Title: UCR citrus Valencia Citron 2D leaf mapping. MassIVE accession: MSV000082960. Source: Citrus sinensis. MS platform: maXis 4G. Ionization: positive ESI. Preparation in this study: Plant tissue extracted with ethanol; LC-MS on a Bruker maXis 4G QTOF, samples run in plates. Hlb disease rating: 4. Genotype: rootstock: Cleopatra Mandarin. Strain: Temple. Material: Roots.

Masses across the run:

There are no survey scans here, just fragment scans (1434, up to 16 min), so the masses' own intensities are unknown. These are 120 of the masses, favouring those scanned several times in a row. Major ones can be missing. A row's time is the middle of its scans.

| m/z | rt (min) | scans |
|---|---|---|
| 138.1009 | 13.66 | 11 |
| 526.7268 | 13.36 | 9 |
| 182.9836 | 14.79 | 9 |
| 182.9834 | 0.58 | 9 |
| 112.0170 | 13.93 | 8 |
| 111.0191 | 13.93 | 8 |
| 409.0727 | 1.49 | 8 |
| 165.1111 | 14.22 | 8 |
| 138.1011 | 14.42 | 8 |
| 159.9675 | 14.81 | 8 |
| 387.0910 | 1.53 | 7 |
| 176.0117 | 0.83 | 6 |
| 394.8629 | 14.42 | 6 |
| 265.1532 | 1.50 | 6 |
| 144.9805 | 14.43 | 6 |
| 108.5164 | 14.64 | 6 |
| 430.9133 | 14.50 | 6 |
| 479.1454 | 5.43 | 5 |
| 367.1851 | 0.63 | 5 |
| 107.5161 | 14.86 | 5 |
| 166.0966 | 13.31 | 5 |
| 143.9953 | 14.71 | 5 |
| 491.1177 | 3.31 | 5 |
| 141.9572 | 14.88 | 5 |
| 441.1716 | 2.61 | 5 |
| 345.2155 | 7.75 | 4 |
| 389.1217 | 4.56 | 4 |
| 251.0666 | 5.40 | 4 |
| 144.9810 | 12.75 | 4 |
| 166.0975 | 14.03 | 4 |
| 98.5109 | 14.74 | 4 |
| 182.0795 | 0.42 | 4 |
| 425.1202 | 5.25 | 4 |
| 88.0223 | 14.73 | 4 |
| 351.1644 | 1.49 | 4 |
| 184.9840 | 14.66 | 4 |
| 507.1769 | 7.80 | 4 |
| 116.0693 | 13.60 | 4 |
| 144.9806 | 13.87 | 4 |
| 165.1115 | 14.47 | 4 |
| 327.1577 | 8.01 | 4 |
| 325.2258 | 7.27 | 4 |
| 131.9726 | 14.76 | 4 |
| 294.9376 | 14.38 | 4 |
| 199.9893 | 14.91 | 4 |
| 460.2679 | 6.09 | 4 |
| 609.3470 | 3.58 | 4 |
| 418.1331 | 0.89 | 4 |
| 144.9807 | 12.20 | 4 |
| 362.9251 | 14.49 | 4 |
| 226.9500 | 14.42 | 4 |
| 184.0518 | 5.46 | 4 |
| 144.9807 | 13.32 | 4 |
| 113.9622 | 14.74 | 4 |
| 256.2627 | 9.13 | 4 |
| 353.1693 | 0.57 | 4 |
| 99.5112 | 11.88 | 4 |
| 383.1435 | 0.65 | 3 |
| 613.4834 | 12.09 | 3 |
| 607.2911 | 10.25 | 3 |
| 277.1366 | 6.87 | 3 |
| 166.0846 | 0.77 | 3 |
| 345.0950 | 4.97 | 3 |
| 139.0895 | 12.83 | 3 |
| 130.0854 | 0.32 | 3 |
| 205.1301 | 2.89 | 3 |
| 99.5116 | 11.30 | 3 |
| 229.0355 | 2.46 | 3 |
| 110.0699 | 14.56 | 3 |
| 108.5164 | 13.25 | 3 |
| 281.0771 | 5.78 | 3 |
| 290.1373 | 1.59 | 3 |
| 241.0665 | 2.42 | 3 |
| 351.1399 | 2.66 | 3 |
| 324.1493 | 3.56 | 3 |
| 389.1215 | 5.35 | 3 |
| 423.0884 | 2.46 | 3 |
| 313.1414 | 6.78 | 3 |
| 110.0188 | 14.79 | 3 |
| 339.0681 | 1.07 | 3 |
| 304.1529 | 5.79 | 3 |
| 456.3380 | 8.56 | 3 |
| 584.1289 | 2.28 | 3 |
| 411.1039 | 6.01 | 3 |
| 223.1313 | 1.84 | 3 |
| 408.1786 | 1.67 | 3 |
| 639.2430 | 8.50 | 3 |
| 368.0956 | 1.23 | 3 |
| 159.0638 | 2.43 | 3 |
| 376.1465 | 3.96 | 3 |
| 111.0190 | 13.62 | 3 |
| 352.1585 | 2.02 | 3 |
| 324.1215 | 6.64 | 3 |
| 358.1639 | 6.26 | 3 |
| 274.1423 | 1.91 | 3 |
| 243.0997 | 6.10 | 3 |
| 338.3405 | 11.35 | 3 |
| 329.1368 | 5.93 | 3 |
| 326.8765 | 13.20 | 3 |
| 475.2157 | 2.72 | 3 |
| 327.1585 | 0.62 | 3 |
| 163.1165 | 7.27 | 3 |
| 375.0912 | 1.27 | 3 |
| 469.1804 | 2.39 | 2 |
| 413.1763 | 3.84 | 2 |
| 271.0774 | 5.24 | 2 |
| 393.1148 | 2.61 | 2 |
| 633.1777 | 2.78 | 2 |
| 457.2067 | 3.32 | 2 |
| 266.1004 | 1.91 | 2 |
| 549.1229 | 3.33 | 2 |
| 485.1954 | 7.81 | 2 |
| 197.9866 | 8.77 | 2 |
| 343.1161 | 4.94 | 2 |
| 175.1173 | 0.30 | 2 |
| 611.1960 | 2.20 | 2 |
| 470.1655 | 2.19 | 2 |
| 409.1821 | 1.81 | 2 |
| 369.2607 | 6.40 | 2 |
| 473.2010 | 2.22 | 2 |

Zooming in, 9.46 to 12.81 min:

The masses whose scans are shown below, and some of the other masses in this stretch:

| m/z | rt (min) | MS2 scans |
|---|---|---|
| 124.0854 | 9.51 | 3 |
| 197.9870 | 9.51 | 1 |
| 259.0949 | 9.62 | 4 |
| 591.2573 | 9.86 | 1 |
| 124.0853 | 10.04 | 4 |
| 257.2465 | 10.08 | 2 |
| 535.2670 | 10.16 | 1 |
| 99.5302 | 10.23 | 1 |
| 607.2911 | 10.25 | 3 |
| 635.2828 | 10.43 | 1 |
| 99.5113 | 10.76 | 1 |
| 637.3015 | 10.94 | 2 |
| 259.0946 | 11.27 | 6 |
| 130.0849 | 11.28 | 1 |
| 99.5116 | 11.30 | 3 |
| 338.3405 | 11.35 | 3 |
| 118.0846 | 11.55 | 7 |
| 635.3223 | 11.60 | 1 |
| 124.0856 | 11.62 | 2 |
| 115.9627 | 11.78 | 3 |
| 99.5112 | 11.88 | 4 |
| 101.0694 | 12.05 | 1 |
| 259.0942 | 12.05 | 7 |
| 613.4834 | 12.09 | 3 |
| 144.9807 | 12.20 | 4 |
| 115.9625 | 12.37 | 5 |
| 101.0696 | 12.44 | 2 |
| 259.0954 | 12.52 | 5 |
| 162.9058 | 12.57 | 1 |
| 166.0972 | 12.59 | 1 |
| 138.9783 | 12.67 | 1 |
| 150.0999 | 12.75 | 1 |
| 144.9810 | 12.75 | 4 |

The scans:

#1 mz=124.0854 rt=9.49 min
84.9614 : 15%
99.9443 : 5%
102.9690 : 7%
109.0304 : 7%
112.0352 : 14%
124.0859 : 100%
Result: Likely inorganic or metal-containing ion. A better scan would help confirm this. (p = 0.69)

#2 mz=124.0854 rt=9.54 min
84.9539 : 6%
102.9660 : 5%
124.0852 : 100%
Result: Likely inorganic or metal-containing ion. A better scan would help confirm this. (p = 0.75)

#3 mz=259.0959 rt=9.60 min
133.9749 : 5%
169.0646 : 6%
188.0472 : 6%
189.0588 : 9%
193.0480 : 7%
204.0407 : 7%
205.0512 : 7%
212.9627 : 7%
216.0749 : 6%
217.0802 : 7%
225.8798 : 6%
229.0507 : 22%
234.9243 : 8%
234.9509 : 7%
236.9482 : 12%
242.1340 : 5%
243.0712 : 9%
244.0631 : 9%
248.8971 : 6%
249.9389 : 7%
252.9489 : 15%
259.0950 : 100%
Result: Best ion formula, uncertain: C15H15O4+.

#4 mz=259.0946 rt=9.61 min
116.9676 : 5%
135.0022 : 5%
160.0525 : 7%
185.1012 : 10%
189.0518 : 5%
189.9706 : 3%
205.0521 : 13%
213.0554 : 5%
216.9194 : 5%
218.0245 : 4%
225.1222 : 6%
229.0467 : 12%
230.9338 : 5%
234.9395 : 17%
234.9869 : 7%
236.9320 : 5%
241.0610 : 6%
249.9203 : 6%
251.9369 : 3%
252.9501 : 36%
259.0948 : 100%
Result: The ion is C15H15O4+. A better scan would help confirm this.

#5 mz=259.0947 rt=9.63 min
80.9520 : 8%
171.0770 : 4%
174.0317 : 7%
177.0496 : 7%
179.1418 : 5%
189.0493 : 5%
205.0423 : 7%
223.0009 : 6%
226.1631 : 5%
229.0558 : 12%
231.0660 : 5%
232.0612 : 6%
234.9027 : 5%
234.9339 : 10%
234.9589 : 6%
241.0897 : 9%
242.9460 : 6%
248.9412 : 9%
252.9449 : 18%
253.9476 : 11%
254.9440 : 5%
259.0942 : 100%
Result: The ion is C15H15O4+. A better scan would help confirm this.

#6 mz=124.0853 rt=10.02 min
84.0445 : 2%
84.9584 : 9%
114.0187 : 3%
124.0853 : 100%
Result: Likely inorganic or metal-containing ion. A better scan would help confirm this. (p = 0.71)

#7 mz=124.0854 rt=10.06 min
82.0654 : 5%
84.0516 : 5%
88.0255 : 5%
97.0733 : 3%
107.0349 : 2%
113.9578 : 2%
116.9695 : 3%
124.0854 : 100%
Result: Likely inorganic or metal-containing ion. A better scan would help confirm this. (p = 0.59)

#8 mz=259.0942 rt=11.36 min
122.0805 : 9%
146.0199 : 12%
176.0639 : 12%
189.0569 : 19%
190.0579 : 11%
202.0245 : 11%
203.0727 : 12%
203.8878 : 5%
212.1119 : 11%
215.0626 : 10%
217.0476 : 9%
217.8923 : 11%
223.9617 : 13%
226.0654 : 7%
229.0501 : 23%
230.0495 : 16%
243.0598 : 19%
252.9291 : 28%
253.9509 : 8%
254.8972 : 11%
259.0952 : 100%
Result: The ion is C15H15O4+. A better scan would help confirm this. Some main peaks are unassigned, so the spectrum may be mixed.

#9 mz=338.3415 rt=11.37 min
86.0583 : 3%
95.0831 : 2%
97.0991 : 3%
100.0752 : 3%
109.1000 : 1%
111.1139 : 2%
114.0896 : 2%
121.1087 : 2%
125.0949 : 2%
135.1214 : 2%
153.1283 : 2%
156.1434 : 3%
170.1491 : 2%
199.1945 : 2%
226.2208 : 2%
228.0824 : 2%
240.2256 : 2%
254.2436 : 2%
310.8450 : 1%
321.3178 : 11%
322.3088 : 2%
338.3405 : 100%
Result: Likely formula C22H43NO ([M+H]+, ion C22H44NO+).

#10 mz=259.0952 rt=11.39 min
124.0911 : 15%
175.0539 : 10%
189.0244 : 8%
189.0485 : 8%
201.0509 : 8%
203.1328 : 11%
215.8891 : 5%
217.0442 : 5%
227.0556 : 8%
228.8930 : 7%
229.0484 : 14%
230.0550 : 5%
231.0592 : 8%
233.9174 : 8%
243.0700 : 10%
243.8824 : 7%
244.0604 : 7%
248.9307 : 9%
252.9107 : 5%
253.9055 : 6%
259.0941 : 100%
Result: The ion is C15H15O4+. A better scan would help confirm this.

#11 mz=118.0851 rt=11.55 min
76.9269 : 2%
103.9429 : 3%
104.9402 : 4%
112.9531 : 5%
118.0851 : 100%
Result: The ion is C5H12NO2+. A better scan would help confirm this.

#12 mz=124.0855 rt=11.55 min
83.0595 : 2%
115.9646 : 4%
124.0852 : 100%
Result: Likely inorganic or metal-containing ion. A better scan would help confirm this. (p = 0.76)

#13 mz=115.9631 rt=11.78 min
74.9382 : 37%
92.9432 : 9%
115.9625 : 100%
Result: Likely inorganic or metal-containing ion. A better scan would help confirm this. (p = 0.77)

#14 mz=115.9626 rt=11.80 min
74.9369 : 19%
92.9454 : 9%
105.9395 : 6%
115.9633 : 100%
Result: Likely inorganic or metal-containing ion. A better scan would help confirm this. (p = 0.78)

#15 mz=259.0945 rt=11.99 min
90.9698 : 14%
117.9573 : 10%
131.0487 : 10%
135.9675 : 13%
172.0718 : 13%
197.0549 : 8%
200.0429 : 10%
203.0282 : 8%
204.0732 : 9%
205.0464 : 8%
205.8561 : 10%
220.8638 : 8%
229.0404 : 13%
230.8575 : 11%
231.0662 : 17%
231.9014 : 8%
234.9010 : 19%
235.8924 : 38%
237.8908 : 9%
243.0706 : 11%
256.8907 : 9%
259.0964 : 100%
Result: The ion is C15H15O4+. A better scan would help confirm this.

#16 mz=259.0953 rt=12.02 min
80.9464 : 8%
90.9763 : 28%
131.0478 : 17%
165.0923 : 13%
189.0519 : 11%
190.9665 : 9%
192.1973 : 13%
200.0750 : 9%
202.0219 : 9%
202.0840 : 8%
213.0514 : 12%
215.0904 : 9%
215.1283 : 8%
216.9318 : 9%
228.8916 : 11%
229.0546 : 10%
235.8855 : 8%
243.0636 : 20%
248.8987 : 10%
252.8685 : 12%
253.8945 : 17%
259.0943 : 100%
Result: The ion is C15H15O4+. A better scan would help confirm this.

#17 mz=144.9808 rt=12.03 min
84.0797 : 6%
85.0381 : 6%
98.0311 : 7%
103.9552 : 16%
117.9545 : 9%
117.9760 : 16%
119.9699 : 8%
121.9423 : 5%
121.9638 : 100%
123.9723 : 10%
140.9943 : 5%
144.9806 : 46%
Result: Best ion formula, uncertain: C2H7ClO3P+. A better scan would help confirm this. Some main peaks are unassigned, so the spectrum may be mixed.

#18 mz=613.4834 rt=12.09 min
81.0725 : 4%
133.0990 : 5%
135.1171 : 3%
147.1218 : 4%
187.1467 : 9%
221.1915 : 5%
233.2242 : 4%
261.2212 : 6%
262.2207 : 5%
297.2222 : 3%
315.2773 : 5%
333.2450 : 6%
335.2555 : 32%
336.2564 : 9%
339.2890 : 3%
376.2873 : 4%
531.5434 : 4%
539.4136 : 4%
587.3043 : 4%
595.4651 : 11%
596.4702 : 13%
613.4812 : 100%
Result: Likely formula C39H64O5 ([M+H]+, ion C39H65O5+). (p = 0.75).
Peak assignments: m/z 135.1171 C10H15+; m/z 187.1467 C14H19+; m/z 221.1915 C15H25O+; m/z 233.2242 C17H29+; m/z 261.2212 C18H29O+; m/z 297.2222 C21H29O+; m/z 333.2450 C21H33O3+; m/z 335.2555 C21H35O3+; m/z 339.2890 C21H39O3+; m/z 539.4136 C35H55O4+; m/z 613.4812 C39H65O5+ precursor

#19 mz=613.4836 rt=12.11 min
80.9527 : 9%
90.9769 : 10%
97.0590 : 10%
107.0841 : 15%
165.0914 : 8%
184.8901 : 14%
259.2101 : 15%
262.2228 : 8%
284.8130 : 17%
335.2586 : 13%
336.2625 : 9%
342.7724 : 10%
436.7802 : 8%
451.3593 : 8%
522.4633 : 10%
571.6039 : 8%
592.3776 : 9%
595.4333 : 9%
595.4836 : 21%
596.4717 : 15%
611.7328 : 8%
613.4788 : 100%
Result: Best ion formula, uncertain: C39H65O5+.

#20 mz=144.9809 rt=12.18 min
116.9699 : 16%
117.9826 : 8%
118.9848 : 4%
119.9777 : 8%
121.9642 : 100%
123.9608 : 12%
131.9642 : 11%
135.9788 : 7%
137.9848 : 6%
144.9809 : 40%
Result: Likely inorganic or metal-containing ion. (p = 0.80)

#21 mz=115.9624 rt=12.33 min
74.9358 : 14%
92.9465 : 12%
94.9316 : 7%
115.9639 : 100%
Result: Likely inorganic or metal-containing ion. A better scan would help confirm this. (p = 0.76)

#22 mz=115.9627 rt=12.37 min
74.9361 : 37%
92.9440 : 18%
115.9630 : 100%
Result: Likely inorganic or metal-containing ion. A better scan would help confirm this. (p = 0.78)

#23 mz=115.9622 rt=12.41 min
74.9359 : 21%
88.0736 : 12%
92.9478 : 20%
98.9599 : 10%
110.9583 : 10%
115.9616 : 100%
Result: Likely inorganic or metal-containing ion. (p = 0.80)

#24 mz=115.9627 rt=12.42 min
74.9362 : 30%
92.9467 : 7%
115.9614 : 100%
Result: Likely inorganic or metal-containing ion. A better scan would help confirm this. (p = 0.78)

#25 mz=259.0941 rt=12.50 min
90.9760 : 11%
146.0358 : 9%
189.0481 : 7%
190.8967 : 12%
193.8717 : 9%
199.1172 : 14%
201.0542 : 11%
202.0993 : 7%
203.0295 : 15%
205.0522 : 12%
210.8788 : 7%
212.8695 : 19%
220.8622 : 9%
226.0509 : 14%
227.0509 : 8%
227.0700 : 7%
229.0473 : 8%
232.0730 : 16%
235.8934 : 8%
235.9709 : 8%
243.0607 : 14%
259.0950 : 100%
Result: The ion is C15H15O4+. A better scan would help confirm this.

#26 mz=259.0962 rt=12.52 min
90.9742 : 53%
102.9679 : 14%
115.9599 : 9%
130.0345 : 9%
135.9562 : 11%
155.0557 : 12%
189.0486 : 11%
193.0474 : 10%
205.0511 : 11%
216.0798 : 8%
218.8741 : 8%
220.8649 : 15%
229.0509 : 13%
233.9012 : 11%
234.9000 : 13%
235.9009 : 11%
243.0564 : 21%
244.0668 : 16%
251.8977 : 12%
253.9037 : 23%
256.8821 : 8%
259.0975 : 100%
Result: The ion is C15H15O4+. A better scan would help confirm this. Some main peaks are unassigned, so the spectrum may be mixed.

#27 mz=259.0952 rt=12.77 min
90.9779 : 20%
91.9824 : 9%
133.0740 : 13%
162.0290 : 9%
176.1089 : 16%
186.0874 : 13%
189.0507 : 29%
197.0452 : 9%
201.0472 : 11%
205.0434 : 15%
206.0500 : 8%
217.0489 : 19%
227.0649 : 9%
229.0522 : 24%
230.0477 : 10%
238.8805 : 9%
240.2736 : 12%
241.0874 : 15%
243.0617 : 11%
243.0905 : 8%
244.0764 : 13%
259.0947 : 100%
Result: The ion is C15H15O4+. A better scan would help confirm this. Some main peaks are unassigned, so the spectrum may be mixed.

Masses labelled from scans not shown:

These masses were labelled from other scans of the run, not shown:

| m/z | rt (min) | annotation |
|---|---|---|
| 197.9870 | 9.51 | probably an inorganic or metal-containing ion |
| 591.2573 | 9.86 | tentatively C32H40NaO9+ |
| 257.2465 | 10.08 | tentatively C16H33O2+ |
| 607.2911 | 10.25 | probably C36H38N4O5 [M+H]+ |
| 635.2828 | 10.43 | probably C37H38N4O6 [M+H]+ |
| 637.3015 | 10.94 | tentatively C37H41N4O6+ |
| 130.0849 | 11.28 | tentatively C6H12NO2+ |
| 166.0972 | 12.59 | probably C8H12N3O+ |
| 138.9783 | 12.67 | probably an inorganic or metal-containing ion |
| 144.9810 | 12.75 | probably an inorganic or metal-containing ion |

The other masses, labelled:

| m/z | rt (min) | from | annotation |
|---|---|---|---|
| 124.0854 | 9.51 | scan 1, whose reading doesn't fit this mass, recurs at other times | unknown (perhaps background, or a peak's tail) |
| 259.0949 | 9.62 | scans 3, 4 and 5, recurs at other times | tentatively C15H15O4+ (perhaps background, or a peak's tail) |
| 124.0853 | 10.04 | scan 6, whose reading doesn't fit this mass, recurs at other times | unknown (perhaps background, or a peak's tail) |
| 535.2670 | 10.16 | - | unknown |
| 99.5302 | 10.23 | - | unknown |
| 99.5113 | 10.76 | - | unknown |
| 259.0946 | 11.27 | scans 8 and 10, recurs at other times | probably C15H15O4+ (the spectrum may be mixed) (perhaps background, or a peak's tail) |
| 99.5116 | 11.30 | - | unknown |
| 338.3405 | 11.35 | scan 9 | probably C22H43NO [M+H]+ |
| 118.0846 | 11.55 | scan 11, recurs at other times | probably C5H12NO2+ (perhaps background, or a peak's tail) |
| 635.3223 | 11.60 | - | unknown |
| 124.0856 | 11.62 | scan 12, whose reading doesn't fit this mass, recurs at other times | unknown (perhaps background, or a peak's tail) |
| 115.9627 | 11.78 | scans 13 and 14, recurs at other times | probably an inorganic or metal-containing ion (perhaps background, or a peak's tail) |
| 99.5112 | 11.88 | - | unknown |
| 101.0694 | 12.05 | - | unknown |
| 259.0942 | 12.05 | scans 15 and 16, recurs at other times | probably C15H15O4+ (perhaps background, or a peak's tail) |
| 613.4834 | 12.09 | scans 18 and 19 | probably C39H64O5 [M+H]+ |
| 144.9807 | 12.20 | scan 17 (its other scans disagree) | tentatively C2H7ClO3P+ (the spectrum may be mixed) |
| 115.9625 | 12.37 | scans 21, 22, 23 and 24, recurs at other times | probably an inorganic or metal-containing ion (perhaps background, or a peak's tail) |
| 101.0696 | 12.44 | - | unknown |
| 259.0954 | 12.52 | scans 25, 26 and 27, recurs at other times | probably C15H15O4+ (perhaps background, or a peak's tail) |
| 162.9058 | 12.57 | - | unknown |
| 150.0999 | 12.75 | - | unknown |